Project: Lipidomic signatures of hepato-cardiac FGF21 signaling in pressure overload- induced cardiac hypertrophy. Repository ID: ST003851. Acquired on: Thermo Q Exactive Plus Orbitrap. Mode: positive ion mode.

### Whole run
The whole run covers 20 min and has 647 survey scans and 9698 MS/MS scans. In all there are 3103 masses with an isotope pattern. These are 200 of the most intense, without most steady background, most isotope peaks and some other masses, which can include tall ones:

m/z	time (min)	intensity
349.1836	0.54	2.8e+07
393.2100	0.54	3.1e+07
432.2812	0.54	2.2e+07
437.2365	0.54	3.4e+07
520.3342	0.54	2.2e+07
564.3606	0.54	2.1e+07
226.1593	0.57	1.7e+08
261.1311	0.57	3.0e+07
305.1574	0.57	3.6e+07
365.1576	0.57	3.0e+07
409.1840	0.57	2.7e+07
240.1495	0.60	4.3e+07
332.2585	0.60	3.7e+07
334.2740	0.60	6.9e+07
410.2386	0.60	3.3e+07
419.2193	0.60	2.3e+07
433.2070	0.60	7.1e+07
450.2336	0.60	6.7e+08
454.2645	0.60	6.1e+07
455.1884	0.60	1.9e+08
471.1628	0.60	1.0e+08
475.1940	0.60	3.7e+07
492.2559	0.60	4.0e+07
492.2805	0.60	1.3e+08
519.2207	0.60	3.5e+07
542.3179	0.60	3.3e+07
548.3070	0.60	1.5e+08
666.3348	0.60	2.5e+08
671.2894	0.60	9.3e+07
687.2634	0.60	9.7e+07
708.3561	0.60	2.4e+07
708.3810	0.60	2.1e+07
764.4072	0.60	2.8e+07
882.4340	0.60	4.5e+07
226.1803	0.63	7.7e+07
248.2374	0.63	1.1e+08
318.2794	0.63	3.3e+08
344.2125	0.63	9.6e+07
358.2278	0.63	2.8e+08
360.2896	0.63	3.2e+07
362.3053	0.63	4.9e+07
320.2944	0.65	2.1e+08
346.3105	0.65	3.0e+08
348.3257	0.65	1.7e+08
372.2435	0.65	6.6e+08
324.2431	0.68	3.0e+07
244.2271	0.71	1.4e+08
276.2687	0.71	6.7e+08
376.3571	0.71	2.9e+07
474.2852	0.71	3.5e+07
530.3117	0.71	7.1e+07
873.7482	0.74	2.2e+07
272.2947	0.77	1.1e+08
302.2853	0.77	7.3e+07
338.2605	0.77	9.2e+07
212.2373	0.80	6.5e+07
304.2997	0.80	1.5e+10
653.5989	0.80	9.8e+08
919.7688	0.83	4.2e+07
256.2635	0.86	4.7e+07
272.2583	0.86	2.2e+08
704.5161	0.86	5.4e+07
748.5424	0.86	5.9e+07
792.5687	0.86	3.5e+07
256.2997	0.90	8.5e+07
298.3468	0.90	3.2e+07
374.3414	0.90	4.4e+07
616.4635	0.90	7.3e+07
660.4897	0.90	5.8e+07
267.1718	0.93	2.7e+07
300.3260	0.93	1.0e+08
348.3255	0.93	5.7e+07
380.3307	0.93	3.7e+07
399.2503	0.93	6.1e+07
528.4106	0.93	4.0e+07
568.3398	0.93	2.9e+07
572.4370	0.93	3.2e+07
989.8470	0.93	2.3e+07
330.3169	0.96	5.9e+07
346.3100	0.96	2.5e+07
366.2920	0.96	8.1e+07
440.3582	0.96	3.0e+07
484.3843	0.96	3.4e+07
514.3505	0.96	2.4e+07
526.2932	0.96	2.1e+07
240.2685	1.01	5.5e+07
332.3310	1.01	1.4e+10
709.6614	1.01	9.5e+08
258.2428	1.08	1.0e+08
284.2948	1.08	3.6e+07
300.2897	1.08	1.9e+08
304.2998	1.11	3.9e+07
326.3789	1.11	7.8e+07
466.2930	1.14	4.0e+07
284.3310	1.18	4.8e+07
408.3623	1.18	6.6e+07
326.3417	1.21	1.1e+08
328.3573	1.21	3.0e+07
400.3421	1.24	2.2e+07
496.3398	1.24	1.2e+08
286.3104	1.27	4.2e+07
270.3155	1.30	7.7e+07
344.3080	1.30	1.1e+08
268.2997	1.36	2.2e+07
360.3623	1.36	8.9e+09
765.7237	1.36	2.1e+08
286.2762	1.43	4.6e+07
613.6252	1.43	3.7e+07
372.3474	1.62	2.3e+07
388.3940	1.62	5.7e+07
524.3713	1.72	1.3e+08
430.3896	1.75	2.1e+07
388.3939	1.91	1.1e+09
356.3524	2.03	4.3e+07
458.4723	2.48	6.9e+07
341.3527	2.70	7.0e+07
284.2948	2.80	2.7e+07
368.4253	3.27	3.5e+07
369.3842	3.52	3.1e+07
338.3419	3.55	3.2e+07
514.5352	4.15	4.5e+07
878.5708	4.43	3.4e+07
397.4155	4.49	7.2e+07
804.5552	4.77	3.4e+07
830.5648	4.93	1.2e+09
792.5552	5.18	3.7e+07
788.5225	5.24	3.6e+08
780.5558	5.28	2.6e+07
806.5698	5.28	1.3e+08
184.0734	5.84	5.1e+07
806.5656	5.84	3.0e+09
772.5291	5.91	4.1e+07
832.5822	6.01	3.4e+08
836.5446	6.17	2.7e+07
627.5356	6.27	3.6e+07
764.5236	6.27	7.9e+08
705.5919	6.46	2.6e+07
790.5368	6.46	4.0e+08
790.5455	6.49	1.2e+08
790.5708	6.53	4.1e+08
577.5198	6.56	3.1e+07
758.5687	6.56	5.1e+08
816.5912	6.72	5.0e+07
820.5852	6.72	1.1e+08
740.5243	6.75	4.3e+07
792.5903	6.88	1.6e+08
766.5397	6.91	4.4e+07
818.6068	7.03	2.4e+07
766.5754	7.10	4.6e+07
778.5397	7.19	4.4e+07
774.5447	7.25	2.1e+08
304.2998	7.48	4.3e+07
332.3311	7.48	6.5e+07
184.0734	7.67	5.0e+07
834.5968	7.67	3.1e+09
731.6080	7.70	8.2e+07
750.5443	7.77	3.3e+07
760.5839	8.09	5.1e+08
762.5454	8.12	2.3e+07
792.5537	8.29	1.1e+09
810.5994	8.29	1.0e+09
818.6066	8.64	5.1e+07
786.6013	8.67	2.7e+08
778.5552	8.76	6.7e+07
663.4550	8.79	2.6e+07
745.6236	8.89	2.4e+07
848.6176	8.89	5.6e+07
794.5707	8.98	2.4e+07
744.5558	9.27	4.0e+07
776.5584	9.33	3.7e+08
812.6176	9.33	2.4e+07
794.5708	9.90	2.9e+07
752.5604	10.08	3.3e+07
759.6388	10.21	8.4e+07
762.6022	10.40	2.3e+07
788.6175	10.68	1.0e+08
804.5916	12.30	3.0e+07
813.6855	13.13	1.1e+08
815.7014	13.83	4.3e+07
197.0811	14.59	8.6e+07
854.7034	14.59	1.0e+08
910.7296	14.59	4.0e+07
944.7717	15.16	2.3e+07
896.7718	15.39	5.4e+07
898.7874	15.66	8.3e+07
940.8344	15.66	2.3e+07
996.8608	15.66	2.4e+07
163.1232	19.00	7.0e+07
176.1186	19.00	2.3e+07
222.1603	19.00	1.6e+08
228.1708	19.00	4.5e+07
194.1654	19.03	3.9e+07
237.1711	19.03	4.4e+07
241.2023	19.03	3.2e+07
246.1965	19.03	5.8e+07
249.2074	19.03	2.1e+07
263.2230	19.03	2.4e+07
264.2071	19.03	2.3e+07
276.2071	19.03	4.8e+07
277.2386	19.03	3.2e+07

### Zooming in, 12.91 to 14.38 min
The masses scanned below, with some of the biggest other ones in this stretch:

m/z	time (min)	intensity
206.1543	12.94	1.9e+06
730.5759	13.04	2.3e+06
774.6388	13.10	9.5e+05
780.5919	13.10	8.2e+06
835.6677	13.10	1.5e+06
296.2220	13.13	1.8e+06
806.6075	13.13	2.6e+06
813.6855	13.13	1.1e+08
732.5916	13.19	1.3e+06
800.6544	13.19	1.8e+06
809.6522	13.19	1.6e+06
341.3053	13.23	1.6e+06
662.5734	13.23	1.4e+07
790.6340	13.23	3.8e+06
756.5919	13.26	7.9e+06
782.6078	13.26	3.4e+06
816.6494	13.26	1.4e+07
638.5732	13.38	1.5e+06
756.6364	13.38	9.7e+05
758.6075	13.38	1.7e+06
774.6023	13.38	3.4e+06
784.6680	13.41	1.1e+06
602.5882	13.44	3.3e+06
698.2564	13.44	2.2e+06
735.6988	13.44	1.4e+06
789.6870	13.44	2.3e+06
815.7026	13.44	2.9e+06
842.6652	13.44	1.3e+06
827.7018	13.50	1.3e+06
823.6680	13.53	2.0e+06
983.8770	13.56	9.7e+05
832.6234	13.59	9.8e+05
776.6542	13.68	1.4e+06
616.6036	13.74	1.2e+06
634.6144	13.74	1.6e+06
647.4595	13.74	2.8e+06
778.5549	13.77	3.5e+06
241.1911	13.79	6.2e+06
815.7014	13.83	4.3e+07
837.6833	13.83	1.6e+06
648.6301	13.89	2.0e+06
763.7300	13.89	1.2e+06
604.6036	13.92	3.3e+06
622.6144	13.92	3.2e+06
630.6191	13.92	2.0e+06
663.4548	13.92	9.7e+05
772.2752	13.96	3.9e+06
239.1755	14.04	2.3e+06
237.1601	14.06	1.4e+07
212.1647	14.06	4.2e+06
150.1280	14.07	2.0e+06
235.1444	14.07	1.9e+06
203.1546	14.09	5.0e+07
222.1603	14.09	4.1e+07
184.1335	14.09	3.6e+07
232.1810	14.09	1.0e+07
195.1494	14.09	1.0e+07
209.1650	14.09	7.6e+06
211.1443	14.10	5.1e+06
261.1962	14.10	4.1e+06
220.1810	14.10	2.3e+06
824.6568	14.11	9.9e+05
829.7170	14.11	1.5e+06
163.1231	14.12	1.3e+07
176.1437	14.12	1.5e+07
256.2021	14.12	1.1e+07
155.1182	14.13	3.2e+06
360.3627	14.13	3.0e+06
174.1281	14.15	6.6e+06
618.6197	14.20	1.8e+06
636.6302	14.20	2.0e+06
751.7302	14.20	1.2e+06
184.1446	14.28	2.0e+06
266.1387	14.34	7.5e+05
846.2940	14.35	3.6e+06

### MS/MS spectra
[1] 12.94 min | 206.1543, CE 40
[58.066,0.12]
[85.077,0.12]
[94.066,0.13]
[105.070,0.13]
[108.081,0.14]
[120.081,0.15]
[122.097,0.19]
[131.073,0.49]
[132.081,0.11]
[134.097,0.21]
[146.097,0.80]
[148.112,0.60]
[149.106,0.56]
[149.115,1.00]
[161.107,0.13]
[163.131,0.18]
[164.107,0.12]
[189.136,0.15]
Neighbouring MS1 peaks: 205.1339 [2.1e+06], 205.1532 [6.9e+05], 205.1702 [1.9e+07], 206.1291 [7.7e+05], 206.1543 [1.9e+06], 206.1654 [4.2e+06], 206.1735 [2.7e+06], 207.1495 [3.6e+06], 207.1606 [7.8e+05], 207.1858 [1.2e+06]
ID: Ion C13H20NO+, likely [M+H]+ of C13H19NO; structure open. Confidence 0.76. The spectrum may be mixed.
Peak formulas, by exact mass:
58.066: C3H8N+
94.066: C6H8N+
105.070: C8H9+
108.081: C7H10N+ (loss of C6H10O)
120.081: C8H10N+ (loss of C5H10O)
131.073: C9H9N+•
132.081: C9H10N+ (loss of C4H10O)
146.097: C10H12N+ (loss of C3H8O)
148.112: C10H14N+ (loss of C3H6O)
Candidates for C13H19NO [M+H]+, with the chance of each:
CC(=O)CC(C)NCCc1ccccc1 (0.41)
something else (0.59)

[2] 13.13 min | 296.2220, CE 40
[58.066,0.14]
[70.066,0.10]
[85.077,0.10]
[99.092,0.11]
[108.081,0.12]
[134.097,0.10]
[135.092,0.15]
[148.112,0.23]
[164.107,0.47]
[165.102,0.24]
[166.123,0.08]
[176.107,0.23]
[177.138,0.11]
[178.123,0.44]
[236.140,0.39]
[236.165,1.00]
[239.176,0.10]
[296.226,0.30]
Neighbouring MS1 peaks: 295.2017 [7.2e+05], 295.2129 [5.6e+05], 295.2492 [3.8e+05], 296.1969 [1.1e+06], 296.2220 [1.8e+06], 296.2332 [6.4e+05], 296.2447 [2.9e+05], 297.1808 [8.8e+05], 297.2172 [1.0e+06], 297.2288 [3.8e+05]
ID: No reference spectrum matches. Candidate ion formulas, none certain: C17H30NO3+, score 0.78. The first would be C17H29NO3 as [M+H]+. Under C17H30NO3+: peaks explained: 236.165 C14H22NO2+, 178.123 C11H16NO+, 166.123 C10H16NO+, 164.107 C10H14NO+, 148.112 C10H14N+, 108.081 C7H10N+, 70.066 C4H8N+, 58.066 C3H8N+. The spectrum may be mixed.

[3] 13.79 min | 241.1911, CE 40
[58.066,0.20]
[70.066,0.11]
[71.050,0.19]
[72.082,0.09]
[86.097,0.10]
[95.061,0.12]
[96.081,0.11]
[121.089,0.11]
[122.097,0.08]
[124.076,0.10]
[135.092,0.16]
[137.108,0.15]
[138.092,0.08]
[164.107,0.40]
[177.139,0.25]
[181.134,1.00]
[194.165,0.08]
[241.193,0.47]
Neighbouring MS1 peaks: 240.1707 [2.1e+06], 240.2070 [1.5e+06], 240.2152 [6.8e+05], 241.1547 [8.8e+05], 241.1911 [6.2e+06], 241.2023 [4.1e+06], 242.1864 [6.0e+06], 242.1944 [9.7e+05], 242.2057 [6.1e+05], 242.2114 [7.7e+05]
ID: The ion is C13H25N2O2+. Another ion of the same compound would help confirm this. Confidence 0.90.
Peak formulas, by exact mass:
58.066: C3H8N+
70.066: C4H8N+
71.050: C4H7O+
72.082: C4H10N+
86.097: C5H12N+
95.061: C5H7N2+
96.081: C6H10N+
121.089: C8H11N+•
124.076: C7H10NO+
137.108: C8H13N2+
138.092: C8H12NO+
164.107: C10H14NO+
177.139: C11H17N2+
181.134: C10H17N2O+ (loss of C3H8O)
241.193: C13H25N2O2+ precursor

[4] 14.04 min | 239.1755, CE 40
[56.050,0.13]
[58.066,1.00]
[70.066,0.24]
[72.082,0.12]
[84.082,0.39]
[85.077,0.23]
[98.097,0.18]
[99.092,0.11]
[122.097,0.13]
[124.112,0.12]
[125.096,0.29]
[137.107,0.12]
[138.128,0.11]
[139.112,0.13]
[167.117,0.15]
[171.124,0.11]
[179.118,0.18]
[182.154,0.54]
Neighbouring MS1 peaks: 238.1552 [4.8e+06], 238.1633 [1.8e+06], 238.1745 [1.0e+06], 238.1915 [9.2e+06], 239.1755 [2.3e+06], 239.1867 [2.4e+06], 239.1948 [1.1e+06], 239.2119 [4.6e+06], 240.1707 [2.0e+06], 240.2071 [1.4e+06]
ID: The ion is C13H23N2O2+. Another ion of the same compound would help confirm this. Confidence 0.94.
Peak formulas, by exact mass:
56.050: C3H6N+
58.066: C3H8N+
70.066: C4H8N+
72.082: C4H10N+
84.082: C5H10N+
85.077: C4H9N2+
98.097: C6H12N+
99.092: C5H11N2+
124.112: C8H14N+
125.096: C8H13O+
137.107: C8H13N2+
138.128: C9H16N+
139.112: C9H15O+

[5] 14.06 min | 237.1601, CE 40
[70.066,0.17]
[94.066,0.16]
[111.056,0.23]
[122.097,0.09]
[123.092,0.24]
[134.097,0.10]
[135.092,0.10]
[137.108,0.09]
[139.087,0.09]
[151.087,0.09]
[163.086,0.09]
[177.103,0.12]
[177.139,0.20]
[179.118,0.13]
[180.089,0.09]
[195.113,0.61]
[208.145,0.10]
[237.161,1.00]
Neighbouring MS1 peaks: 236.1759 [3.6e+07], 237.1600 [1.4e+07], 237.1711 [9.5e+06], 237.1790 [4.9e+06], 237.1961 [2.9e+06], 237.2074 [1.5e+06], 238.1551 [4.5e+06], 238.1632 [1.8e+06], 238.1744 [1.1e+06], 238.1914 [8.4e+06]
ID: The ion is C13H21N2O2+. Another ion of the same compound would help confirm this. Confidence 0.96.
Peak formulas, by exact mass:
70.066: C4H8N+
94.066: C6H8N+
111.056: C5H7N2O+
123.092: C7H11N2+
137.108: C8H13N2+
139.087: C7H11N2O+ (loss of C6H10O)
151.087: C8H11N2O+ (loss of C5H10O)
177.103: C10H13N2O+ (loss of C3H8O)
177.139: C11H17N2+ (loss of C2H4O2)
195.113: C10H15N2O2+ (loss of C3H6)
237.161: C13H21N2O2+ precursor

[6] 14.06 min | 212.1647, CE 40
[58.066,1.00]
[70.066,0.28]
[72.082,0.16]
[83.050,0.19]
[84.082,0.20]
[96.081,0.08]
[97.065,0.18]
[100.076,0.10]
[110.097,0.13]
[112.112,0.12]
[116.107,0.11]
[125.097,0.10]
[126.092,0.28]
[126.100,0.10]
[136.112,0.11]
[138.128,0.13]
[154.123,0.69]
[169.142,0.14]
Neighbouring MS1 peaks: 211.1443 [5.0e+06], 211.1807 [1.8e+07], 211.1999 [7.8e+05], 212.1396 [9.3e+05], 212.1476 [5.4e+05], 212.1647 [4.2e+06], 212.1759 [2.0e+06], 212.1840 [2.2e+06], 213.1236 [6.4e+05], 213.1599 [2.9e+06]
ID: The ion is C12H22NO2+. Confidence 0.96.
Peak formulas, by exact mass:
58.066: C3H8N+
70.066: C4H8N+
72.082: C4H10N+
83.050: C5H7O+
84.082: C5H10N+
96.081: C6H10N+
97.065: C6H9O+
100.076: C5H10NO+
110.097: C7H12N+
112.112: C7H14N+
116.107: C6H14NO+ (loss of C6H8O)
125.097: C8H13O+ (loss of C4H9NO)
126.092: C7H12NO+ (loss of C5H10O)
136.112: C9H14N+ (loss of C3H8O2)
138.128: C9H16N+ (loss of C3H6O2)
154.123: C9H16NO+ (loss of C3H6O)

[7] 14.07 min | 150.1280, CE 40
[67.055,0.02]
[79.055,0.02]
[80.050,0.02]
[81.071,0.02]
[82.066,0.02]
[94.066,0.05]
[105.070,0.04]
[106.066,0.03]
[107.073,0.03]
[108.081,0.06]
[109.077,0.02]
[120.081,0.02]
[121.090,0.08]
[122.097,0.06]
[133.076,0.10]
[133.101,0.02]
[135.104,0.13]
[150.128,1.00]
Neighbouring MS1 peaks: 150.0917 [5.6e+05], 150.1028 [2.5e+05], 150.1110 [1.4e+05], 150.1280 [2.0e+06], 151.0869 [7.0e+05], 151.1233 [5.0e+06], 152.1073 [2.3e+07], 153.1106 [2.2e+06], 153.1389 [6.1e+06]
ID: The ion is C10H16N+. Confidence 1.00.
Peak formulas, by exact mass:
67.055: C5H7+ (loss of C5H9N)
79.055: C6H7+ (loss of C4H9N)
80.050: C5H6N+ (loss of C5H10)
81.071: C6H9+ (loss of C4H7N)
82.066: C5H8N+ (loss of C5H8)
94.066: C6H8N+ (loss of C4H8)
105.070: C8H9+ (loss of C2H7N)
106.066: C7H8N+ (loss of C3H8)
107.073: C7H9N+•
108.081: C7H10N+ (loss of C3H6)
120.081: C8H10N+ (loss of C2H6)
121.090: C8H11N+•
133.101: C10H13+ (loss of NH3)
150.128: C10H16N+ precursor

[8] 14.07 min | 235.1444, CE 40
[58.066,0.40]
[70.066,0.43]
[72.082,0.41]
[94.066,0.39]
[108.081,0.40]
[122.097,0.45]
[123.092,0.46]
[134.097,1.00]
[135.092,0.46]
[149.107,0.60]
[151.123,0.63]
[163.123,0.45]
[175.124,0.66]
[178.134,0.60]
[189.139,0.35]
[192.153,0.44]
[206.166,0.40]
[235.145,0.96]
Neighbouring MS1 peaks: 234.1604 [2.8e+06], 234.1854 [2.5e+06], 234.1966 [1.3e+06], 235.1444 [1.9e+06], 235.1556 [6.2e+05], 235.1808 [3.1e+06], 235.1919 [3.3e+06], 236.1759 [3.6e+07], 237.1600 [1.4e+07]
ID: The ion is C13H19N2O2+. Another ion of the same compound would help confirm this. Confidence 0.94.
Peak formulas, by exact mass:
58.066: C3H8N+
70.066: C4H8N+
72.082: C4H10N+
94.066: C6H8N+
108.081: C7H10N+
123.092: C7H11N2+
149.107: C9H13N2+ (loss of C4H6O2)
151.123: C9H15N2+ (loss of C4H4O2)
163.123: C10H15N2+ (loss of C3H4O2)
175.124: C11H15N2+ (loss of C2H4O2)
189.139: C12H17N2+ (loss of CH2O2)
235.145: C13H19N2O2+ precursor

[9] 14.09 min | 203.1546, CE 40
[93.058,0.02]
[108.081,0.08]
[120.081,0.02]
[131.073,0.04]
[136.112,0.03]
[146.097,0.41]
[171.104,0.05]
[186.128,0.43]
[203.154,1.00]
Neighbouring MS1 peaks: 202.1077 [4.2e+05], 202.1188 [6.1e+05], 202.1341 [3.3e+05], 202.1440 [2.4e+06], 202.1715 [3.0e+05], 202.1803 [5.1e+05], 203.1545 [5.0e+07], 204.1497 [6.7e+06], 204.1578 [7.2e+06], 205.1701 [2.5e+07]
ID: The ion is C13H19N2+. Confidence 0.96.
Peak formulas, by exact mass:
108.081: C7H10N+ (loss of C6H9N)
120.081: C8H10N+ (loss of C5H9N)
136.112: C9H14N+ (loss of C4H5N)
146.097: C10H12N+ (loss of C3H7N)
171.104: C12H13N+•
186.128: C13H16N+ (loss of NH3)
203.154: C13H19N2+ precursor

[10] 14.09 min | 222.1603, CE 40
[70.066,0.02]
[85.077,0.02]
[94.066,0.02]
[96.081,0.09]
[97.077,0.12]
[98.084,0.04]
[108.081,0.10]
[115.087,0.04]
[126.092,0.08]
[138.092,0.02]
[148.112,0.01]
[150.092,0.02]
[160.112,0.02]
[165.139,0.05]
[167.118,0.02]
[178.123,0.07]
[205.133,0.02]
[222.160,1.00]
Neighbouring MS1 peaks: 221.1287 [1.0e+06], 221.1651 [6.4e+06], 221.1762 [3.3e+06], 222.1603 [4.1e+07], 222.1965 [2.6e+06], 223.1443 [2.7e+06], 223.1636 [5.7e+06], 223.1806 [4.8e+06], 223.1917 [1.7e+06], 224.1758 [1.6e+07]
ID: Ion formula probably C12H20N3O+. Confidence 0.52.
Peak formulas, by exact mass:
70.066: C4H8N+
85.077: C4H9N2+
94.066: C6H8N+
96.081: C6H10N+
97.077: C5H9N2+
108.081: C7H10N+
115.087: C5H11N2O+
126.092: C7H12NO+ (loss of C5H8N2)
138.092: C8H12NO+ (loss of C4H8N2)
150.092: C9H12NO+ (loss of C3H8N2)
160.112: C11H14N+ (loss of CH6N2O)
165.139: C10H17N2+ (loss of C2H3NO)
167.118: C9H15N2O+ (loss of C3H5N)
178.123: C11H16NO+ (loss of CH4N2)
222.160: C12H20N3O+ precursor

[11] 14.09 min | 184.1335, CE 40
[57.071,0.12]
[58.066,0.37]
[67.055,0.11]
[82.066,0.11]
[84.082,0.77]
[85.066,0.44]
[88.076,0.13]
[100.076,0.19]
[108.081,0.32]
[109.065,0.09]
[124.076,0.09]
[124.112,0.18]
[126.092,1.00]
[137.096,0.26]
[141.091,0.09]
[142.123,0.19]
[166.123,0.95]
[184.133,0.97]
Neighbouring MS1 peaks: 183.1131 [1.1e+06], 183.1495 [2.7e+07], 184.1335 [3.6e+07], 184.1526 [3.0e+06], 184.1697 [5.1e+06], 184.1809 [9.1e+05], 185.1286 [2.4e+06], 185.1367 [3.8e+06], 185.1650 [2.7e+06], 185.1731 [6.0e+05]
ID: The ion is C10H18NO2+. Confidence 0.99.
Peak formulas, by exact mass:
57.071: C4H9+
58.066: C3H8N+
67.055: C5H7+
82.066: C5H8N+
84.082: C5H10N+
85.066: C5H9O+ (loss of C5H9NO)
88.076: C4H10NO+ (loss of C6H8O)
100.076: C5H10NO+ (loss of C5H8O)
108.081: C7H10N+ (loss of C3H8O2)
109.065: C7H9O+ (loss of C3H9NO)
124.076: C7H10NO+ (loss of C3H8O)
124.112: C8H14N+ (loss of C2H4O2)
126.092: C7H12NO+ (loss of C3H6O)
137.096: C9H13O+ (loss of CH5NO)
141.091: C8H13O2+ (loss of C2H5N)
142.123: C8H16NO+ (loss of C2H2O)
166.123: C10H16NO+ (loss of H2O)
184.133: C10H18NO2+ precursor

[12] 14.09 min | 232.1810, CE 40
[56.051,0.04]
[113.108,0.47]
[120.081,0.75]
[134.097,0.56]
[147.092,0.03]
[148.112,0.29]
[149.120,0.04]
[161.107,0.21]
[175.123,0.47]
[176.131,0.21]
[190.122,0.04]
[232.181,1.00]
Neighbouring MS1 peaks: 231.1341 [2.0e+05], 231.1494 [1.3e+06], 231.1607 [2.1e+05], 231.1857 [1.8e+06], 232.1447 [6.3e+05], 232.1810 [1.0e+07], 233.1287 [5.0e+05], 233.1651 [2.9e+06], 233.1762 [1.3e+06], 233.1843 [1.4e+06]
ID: The ion is C14H22N3+. Another ion of the same compound would help confirm this. Confidence 0.97.
Peak formulas, by exact mass:
56.051: C3H6N+
113.108: C6H13N2+
120.081: C8H10N+
147.092: C9H11N2+ (loss of C5H11N)
148.112: C10H14N+ (loss of C4H8N2)
161.107: C10H13N2+ (loss of C4H9N)
175.123: C11H15N2+ (loss of C3H7N)
176.131: C11H16N2+•
232.181: C14H22N3+ precursor

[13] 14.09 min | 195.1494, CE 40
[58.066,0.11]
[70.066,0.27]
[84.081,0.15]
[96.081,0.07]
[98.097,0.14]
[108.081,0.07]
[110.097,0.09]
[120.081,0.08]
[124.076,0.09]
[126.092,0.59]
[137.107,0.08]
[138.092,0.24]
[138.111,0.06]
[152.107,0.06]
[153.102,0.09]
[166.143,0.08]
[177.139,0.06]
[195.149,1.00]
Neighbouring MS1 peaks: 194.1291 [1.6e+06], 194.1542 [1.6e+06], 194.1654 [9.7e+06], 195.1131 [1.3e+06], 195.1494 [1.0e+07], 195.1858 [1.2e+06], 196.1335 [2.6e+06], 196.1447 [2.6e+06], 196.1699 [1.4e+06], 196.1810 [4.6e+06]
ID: The ion is C11H19N2O+. Confidence 0.99.
Peak formulas, by exact mass:
58.066: C3H8N+
70.066: C4H8N+
84.081: C5H10N+
96.081: C6H10N+ (loss of C5H9NO)
98.097: C6H12N+ (loss of C5H7NO)
108.081: C7H10N+ (loss of C4H9NO)
110.097: C7H12N+ (loss of C4H7NO)
120.081: C8H10N+ (loss of C3H9NO)
124.076: C7H10NO+ (loss of C4H9N)
126.092: C7H12NO+ (loss of C4H7N)
137.107: C8H13N2+ (loss of C3H6O)
138.092: C8H12NO+ (loss of C3H7N)
152.107: C9H14NO+ (loss of C2H5N)
153.102: C8H13N2O+ (loss of C3H6)
195.149: C11H19N2O+ precursor

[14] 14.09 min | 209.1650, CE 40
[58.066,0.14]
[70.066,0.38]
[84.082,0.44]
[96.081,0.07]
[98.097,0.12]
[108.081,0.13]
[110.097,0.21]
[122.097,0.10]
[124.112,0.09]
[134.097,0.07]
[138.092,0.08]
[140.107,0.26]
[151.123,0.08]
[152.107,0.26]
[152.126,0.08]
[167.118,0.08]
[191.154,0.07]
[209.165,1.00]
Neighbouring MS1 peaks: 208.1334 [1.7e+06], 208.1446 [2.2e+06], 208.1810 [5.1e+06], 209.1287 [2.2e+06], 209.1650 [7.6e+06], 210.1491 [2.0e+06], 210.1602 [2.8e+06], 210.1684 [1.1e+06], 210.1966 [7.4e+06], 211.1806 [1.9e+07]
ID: Ion C12H21N2O+, likely [M+H]+ of C12H20N2O; structure open. Confidence 0.72.
Peak formulas, by exact mass:
58.066: C3H8N+
70.066: C4H8N+
84.082: C5H10N+
96.081: C6H10N+
98.097: C6H12N+
108.081: C7H10N+
110.097: C7H12N+ (loss of C5H9NO)
124.112: C8H14N+ (loss of C4H7NO)
138.092: C8H12NO+ (loss of C4H9N)
140.107: C8H14NO+ (loss of C4H7N)
151.123: C9H15N2+ (loss of C3H6O)
152.107: C9H14NO+ (loss of C3H7N)
191.154: C12H19N2+ (loss of H2O)
209.165: C12H21N2O+ precursor

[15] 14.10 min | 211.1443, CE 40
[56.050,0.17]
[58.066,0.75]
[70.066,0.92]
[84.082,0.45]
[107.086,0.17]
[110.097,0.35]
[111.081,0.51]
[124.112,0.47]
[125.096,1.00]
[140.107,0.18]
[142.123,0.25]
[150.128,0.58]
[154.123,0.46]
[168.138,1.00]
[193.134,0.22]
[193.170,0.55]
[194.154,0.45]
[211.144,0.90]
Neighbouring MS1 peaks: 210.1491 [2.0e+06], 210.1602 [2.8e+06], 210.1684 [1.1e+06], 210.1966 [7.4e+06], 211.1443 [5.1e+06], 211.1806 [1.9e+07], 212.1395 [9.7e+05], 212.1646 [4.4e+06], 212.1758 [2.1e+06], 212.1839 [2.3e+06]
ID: The ion is C11H19N2O2+. Confidence 0.91.
Peak formulas, by exact mass:
56.050: C3H6N+
58.066: C3H8N+
70.066: C4H8N+
84.082: C5H10N+
107.086: C8H11+
110.097: C7H12N+
111.081: C7H11O+
124.112: C8H14N+ (loss of C3H5NO2)
125.096: C8H13O+ (loss of C3H6N2O)
140.107: C8H14NO+ (loss of C3H5NO)
142.123: C8H16NO+ (loss of C3H3NO)
150.128: C10H16N+ (loss of CH3NO2)
154.123: C9H16NO+ (loss of C2H3NO)
168.138: C10H18NO+ (loss of HNCO)
193.134: C11H17N2O+ (loss of H2O)
211.144: C11H19N2O2+ precursor

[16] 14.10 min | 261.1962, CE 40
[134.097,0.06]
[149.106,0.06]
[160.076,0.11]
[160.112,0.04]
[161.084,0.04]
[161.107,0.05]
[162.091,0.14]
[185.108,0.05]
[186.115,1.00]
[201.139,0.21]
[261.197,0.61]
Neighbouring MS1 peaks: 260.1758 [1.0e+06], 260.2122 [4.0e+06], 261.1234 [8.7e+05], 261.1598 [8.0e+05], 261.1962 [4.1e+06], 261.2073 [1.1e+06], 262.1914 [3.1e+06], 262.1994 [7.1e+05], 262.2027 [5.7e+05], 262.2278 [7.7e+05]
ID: The ion is C16H25N2O+. Another ion of the same compound would help confirm this. Confidence 0.92.
Peak formulas, by exact mass:
160.076: C10H10NO+
160.112: C11H14N+
162.091: C10H12NO+ (loss of C6H13N)
186.115: C12H14N2+•
201.139: C13H17N2+ (loss of C3H8O)
261.197: C16H25N2O+ precursor

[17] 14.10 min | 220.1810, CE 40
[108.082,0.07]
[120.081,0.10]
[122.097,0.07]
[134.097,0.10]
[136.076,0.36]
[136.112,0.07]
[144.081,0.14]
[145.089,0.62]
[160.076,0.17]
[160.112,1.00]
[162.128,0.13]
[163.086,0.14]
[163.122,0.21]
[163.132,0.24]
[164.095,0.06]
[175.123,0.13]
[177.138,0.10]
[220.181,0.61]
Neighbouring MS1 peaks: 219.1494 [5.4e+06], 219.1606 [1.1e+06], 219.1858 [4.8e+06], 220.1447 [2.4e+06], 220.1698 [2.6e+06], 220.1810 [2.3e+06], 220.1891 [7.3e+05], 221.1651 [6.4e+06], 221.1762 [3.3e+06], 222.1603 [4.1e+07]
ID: The ion is C13H22N3+. Another ion of the same compound would help confirm this. Confidence 0.94.
Peak formulas, by exact mass:
108.082: C7H10N+
120.081: C8H10N+
136.112: C9H14N+ (loss of C4H8N2)
145.089: C10H11N+•
160.112: C11H14N+ (loss of C2H8N2)
220.181: C13H22N3+ precursor

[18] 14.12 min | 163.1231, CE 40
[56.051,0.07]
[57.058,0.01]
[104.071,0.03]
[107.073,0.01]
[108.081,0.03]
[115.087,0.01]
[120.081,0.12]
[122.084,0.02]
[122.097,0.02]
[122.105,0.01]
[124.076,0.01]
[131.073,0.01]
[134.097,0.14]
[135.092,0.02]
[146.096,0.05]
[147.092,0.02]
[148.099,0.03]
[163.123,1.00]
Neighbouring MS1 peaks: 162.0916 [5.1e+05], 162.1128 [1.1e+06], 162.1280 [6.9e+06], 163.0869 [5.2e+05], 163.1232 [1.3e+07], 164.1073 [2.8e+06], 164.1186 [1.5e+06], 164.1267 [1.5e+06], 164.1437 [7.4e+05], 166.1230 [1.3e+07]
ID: The ion is C10H15N2+. Confidence 1.00.
Peak formulas, by exact mass:
56.051: C3H6N+
108.081: C7H10N+ (loss of C3H5N)
120.081: C8H10N+ (loss of C2H5N)
146.096: C10H12N+ (loss of NH3)
147.092: C9H11N2+ (loss of CH4)
163.123: C10H15N2+ precursor

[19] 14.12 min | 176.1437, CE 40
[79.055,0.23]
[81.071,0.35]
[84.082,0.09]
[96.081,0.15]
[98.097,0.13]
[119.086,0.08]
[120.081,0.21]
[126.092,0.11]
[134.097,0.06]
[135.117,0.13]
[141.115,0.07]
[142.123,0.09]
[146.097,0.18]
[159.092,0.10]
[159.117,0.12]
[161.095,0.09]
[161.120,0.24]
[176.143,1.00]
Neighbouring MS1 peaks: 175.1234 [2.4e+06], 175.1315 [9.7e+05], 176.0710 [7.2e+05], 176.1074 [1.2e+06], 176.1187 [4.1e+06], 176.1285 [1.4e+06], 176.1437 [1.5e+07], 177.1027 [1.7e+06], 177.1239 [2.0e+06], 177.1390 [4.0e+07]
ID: The ion is C12H18N+. Confidence 0.95.
Peak formulas, by exact mass:
79.055: C6H7+ (loss of C6H11N)
81.071: C6H9+ (loss of C6H9N)
84.082: C5H10N+ (loss of C7H8)
96.081: C6H10N+ (loss of C6H8)
98.097: C6H12N+ (loss of C6H6)
119.086: C9H11+ (loss of C3H7N)
120.081: C8H10N+ (loss of C4H8)
135.117: C10H15+ (loss of C2H3N)
146.097: C10H12N+ (loss of C2H6)
159.117: C12H15+ (loss of NH3)
161.120: C11H15N+•
176.143: C12H18N+ precursor

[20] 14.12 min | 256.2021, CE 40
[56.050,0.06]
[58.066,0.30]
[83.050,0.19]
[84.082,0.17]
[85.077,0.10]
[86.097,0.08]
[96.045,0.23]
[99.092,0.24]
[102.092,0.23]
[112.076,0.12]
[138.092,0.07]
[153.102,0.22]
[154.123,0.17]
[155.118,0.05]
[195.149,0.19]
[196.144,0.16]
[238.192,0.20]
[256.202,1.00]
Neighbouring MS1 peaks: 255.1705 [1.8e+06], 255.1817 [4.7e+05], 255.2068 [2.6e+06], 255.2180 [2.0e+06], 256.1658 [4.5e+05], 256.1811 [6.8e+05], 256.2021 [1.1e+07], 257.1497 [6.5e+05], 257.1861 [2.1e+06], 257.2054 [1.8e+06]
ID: Formula only (level 4): C13H25N3O2, [M+H]+.
Peak formulas, by exact mass:
56.050: C3H6N+
58.066: C3H8N+
83.050: C5H7O+
84.082: C5H10N+
85.077: C4H9N2+
86.097: C5H12N+
96.045: C5H6NO+
99.092: C5H11N2+
102.092: C5H12NO+
112.076: C6H10NO+
138.092: C8H12NO+
153.102: C8H13N2O+
154.123: C9H16NO+
155.118: C8H15N2O+
195.149: C11H19N2O+ (loss of C2H7NO)
238.192: C13H24N3O+ (loss of H2O)
256.202: C13H26N3O2+ precursor

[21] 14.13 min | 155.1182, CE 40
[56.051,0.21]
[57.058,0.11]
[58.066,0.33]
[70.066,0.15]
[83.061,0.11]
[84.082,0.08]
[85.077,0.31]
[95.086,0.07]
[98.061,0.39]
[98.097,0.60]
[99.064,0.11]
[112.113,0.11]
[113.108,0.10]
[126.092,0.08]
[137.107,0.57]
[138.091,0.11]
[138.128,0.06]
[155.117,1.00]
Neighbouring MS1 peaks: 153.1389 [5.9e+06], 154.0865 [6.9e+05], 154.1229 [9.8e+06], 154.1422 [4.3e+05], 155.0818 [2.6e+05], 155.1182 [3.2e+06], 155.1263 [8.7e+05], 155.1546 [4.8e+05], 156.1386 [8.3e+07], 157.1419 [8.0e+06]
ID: The ion is C8H15N2O+. Confidence 0.99.
Peak formulas, by exact mass:
56.051: C3H6N+ (loss of C5H9NO)
58.066: C3H8N+ (loss of C5H7NO)
70.066: C4H8N+ (loss of C4H7NO)
83.061: C4H7N2+ (loss of C4H8O)
84.082: C5H10N+ (loss of C3H5NO)
85.077: C4H9N2+ (loss of C4H6O)
95.086: C7H11+ (loss of CH4N2O)
98.061: C5H8NO+ (loss of C3H7N)
98.097: C6H12N+ (loss of C2H3NO)
112.113: C7H14N+ (loss of HNCO)
113.108: C6H13N2+ (loss of C2H2O)
126.092: C7H12NO+ (loss of CH3N)
137.107: C8H13N2+ (loss of H2O)
138.091: C8H12NO+ (loss of NH3)
155.117: C8H15N2O+ precursor

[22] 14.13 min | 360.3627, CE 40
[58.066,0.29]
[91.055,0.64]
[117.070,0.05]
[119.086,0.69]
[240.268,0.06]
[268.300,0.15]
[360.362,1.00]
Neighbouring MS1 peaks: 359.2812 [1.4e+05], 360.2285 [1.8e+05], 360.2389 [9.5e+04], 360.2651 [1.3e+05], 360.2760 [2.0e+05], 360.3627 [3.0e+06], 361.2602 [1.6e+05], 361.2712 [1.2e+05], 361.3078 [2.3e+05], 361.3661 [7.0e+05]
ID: Ion C25H46N+, likely [M]+ of C25H46N; structure open. Confidence 0.97. Class: Benzene and substituted derivatives.
Peak formulas, by exact mass:
58.066: C3H8N+
91.055: C7H7+
117.070: C9H9+
119.086: C9H11+
360.362: C25H46N+ precursor
Candidates for C25H46N [M]+, with the chance of each:
(4-ethylphenyl)methyl-dimethyl-tetradecylazanium, CCCCCCCCCCCCCC[N+](C)(C)Cc1ccc(CC)cc1 (0.49)
Cetalkonium, CCCCCCCCCCCCCCCC[N+](C)(C)Cc1ccccc1 (0.13)
something else (0.38)

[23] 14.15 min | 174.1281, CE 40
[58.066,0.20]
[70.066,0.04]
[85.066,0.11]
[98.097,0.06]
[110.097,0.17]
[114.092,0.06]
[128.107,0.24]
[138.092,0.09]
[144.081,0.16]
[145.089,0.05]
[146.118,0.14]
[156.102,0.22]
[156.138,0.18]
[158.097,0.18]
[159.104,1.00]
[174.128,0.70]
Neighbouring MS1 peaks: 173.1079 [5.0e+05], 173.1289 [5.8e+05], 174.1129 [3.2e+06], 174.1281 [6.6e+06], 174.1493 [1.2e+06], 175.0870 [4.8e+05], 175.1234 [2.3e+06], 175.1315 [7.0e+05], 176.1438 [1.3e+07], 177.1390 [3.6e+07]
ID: Ion C12H16N+, likely [M+H]+ of C12H15N; structure open. Confidence 0.75.
Peak formulas, by exact mass:
58.066: C3H8N+
70.066: C4H8N+
98.097: C6H12N+ (loss of C6H4)
110.097: C7H12N+ (loss of C5H4)
144.081: C10H10N+ (loss of C2H6)
158.097: C11H12N+ (loss of CH4)
159.104: C11H13N+•
174.128: C12H16N+ precursor
Candidates for C12H15N [M+H]+, with the chance of each:
2,3,3,5-tetramethylindole, CC1=Nc2ccc(C)cc2C1(C)C (0.10)
something else (0.90)

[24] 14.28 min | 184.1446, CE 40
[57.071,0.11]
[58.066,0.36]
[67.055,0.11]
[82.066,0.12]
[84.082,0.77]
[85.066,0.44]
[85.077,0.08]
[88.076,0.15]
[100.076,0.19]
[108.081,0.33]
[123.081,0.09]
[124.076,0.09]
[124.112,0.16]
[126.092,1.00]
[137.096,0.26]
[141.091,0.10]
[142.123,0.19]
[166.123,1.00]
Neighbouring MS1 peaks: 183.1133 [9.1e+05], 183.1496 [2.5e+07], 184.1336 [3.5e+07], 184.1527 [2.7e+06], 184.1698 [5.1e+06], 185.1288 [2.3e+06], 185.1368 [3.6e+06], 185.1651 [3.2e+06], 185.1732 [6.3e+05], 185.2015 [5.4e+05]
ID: Ion formula probably C9H18N3O+. Another ion of the same compound would help confirm this. Confidence 0.89. The spectrum may be mixed.
Peak formulas, by exact mass:
57.071: C4H9+
58.066: C3H8N+
67.055: C5H7+
82.066: C5H8N+
84.082: C5H10N+
85.066: C5H9O+ (loss of C4H9N3)
85.077: C4H9N2+ (loss of C5H9NO)
88.076: C4H10NO+ (loss of C5H8N2)
100.076: C5H10NO+ (loss of C4H8N2)
108.081: C7H10N+ (loss of C2H8N2O)
123.081: C8H11O+ (loss of CH7N3)
124.076: C7H10NO+ (loss of C2H8N2)
124.112: C8H14N+ (loss of CH4N2O)
126.092: C7H12NO+ (loss of C2H6N2)
142.123: C8H16NO+ (loss of CH2N2)

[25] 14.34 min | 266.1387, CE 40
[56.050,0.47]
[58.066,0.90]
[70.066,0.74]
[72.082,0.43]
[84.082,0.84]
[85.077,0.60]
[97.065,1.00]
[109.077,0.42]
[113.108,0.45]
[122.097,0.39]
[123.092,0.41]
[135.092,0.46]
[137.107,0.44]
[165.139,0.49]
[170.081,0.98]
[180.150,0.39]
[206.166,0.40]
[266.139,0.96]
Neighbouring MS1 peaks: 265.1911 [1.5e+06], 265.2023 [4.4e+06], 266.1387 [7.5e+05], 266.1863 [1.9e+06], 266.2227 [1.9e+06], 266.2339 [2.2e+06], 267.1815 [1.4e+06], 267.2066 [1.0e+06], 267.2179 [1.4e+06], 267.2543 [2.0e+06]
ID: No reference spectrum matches. Candidate ion formulas, none certain: C14H20NO4+, score 0.54. Under C14H20NO4+: assigned ions: 170.081 C8H12NO3+, 97.065 C6H9O+, 84.082 C5H10N+, 72.082 C4H10N+, 70.066 C4H8N+, 58.066 C3H8N+, 56.050 C3H6N+. The spectrum may be mixed.

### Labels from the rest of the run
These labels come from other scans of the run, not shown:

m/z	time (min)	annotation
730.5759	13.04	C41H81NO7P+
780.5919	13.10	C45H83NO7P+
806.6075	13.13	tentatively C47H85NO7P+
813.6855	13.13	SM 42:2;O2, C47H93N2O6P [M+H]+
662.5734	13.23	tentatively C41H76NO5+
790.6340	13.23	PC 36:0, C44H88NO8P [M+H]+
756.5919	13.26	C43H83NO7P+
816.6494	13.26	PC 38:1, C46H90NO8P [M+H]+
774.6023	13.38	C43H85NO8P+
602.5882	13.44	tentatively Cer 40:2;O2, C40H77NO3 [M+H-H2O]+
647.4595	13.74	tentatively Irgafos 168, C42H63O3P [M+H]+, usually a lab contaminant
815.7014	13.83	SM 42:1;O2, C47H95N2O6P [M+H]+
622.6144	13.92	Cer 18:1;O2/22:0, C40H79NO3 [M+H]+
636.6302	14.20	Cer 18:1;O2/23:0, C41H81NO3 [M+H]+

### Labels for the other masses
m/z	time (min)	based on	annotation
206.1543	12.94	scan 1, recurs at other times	probably C13H19NO [M+H]+ (the spectrum may be mixed) (perhaps background, or a peak's tail)
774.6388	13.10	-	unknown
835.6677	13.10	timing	probably [M+Na]+ of the molecule that gives 813.6855 (SM 42:2;O2)
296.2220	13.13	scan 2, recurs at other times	unknown (perhaps background, or a peak's tail)
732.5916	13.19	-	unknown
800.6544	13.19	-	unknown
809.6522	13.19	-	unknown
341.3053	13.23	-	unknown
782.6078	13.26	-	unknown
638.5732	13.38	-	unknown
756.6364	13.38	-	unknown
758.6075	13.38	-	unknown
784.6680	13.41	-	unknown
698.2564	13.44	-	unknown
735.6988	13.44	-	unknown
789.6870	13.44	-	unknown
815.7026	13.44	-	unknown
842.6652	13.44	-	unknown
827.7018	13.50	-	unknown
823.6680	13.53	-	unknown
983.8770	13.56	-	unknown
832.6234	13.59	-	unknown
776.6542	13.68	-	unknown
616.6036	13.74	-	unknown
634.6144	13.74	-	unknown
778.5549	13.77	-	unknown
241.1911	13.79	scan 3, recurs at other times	probably C13H25N2O2+ (perhaps background, or a peak's tail)
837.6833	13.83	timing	probably [M+Na]+ of the molecule that gives 815.7014 (SM 42:1;O2)
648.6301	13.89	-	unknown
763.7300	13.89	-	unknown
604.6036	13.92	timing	probably [M+H-H2O]+ of the molecule that gives 622.6144 (Cer 18:1;O2/22:0)
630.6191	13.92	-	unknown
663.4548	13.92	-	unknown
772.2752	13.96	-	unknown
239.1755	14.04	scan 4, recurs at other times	probably C13H23N2O2+ (perhaps background, or a peak's tail)
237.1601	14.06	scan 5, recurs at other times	probably C13H21N2O2+ (perhaps background, or a peak's tail)
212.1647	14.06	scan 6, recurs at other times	C12H22NO2+ (perhaps background, or a peak's tail)
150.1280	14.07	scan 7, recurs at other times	C10H16N+ (perhaps background, or a peak's tail)
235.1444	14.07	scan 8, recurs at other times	probably C13H19N2O2+ (perhaps background, or a peak's tail)
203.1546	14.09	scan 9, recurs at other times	C13H19N2+ (perhaps background, or a peak's tail)
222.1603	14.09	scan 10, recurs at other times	tentatively C12H20N3O+ (perhaps background, or a peak's tail)
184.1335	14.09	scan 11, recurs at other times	C10H18NO2+ (perhaps background, or a peak's tail)
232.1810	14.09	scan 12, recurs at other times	probably C14H22N3+ (perhaps background, or a peak's tail)
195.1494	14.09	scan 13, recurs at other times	C11H19N2O+ (perhaps background, or a peak's tail)
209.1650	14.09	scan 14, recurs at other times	probably C12H20N2O [M+H]+ (perhaps background, or a peak's tail)
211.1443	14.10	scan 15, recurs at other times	C11H19N2O2+ (perhaps background, or a peak's tail)
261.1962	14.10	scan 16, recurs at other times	probably C16H25N2O+ (perhaps background, or a peak's tail)
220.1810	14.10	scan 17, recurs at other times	probably C13H22N3+ (perhaps background, or a peak's tail)
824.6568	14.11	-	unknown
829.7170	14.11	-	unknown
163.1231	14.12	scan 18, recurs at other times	C10H15N2+ (perhaps background, or a peak's tail)
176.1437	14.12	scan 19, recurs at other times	C12H18N+ (perhaps background, or a peak's tail)
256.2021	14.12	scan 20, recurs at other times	probably C13H25N3O2 [M+H]+ (perhaps background, or a peak's tail)
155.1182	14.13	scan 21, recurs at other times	C8H15N2O+ (perhaps background, or a peak's tail)
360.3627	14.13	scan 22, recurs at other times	probably C25H46N [M]+ (perhaps background, or a peak's tail)
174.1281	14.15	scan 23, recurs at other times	probably C12H15N [M+H]+ (perhaps background, or a peak's tail)
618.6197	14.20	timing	probably [M+H-H2O]+ of the molecule that gives 636.6302 (Cer 18:1;O2/23:0)
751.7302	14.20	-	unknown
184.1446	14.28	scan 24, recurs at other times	tentatively C9H18N3O+ (the spectrum may be mixed) (perhaps background, or a peak's tail)
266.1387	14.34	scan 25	unknown
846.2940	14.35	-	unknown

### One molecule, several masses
- At 13.13 min, 2 masses probably come from one molecule, SM 42:2;O2 (C47H93N2O6P): 813.6855 [M+H]+ and 835.6677 [M+Na]+.
- At 13.83 min, 2 masses probably come from one molecule, SM 42:1;O2 (C47H95N2O6P): 815.7014 [M+H]+ and 837.6833 [M+Na]+.
- At 13.92 min, 2 masses probably come from one molecule, Cer 18:1;O2/22:0 (C40H79NO3): 622.6144 [M+H]+ and 604.6036 [M+H-H2O]+.
- At 14.20 min, 2 masses probably come from one molecule, Cer 18:1;O2/23:0 (C41H81NO3): 636.6302 [M+H]+ and 618.6197 [M+H-H2O]+.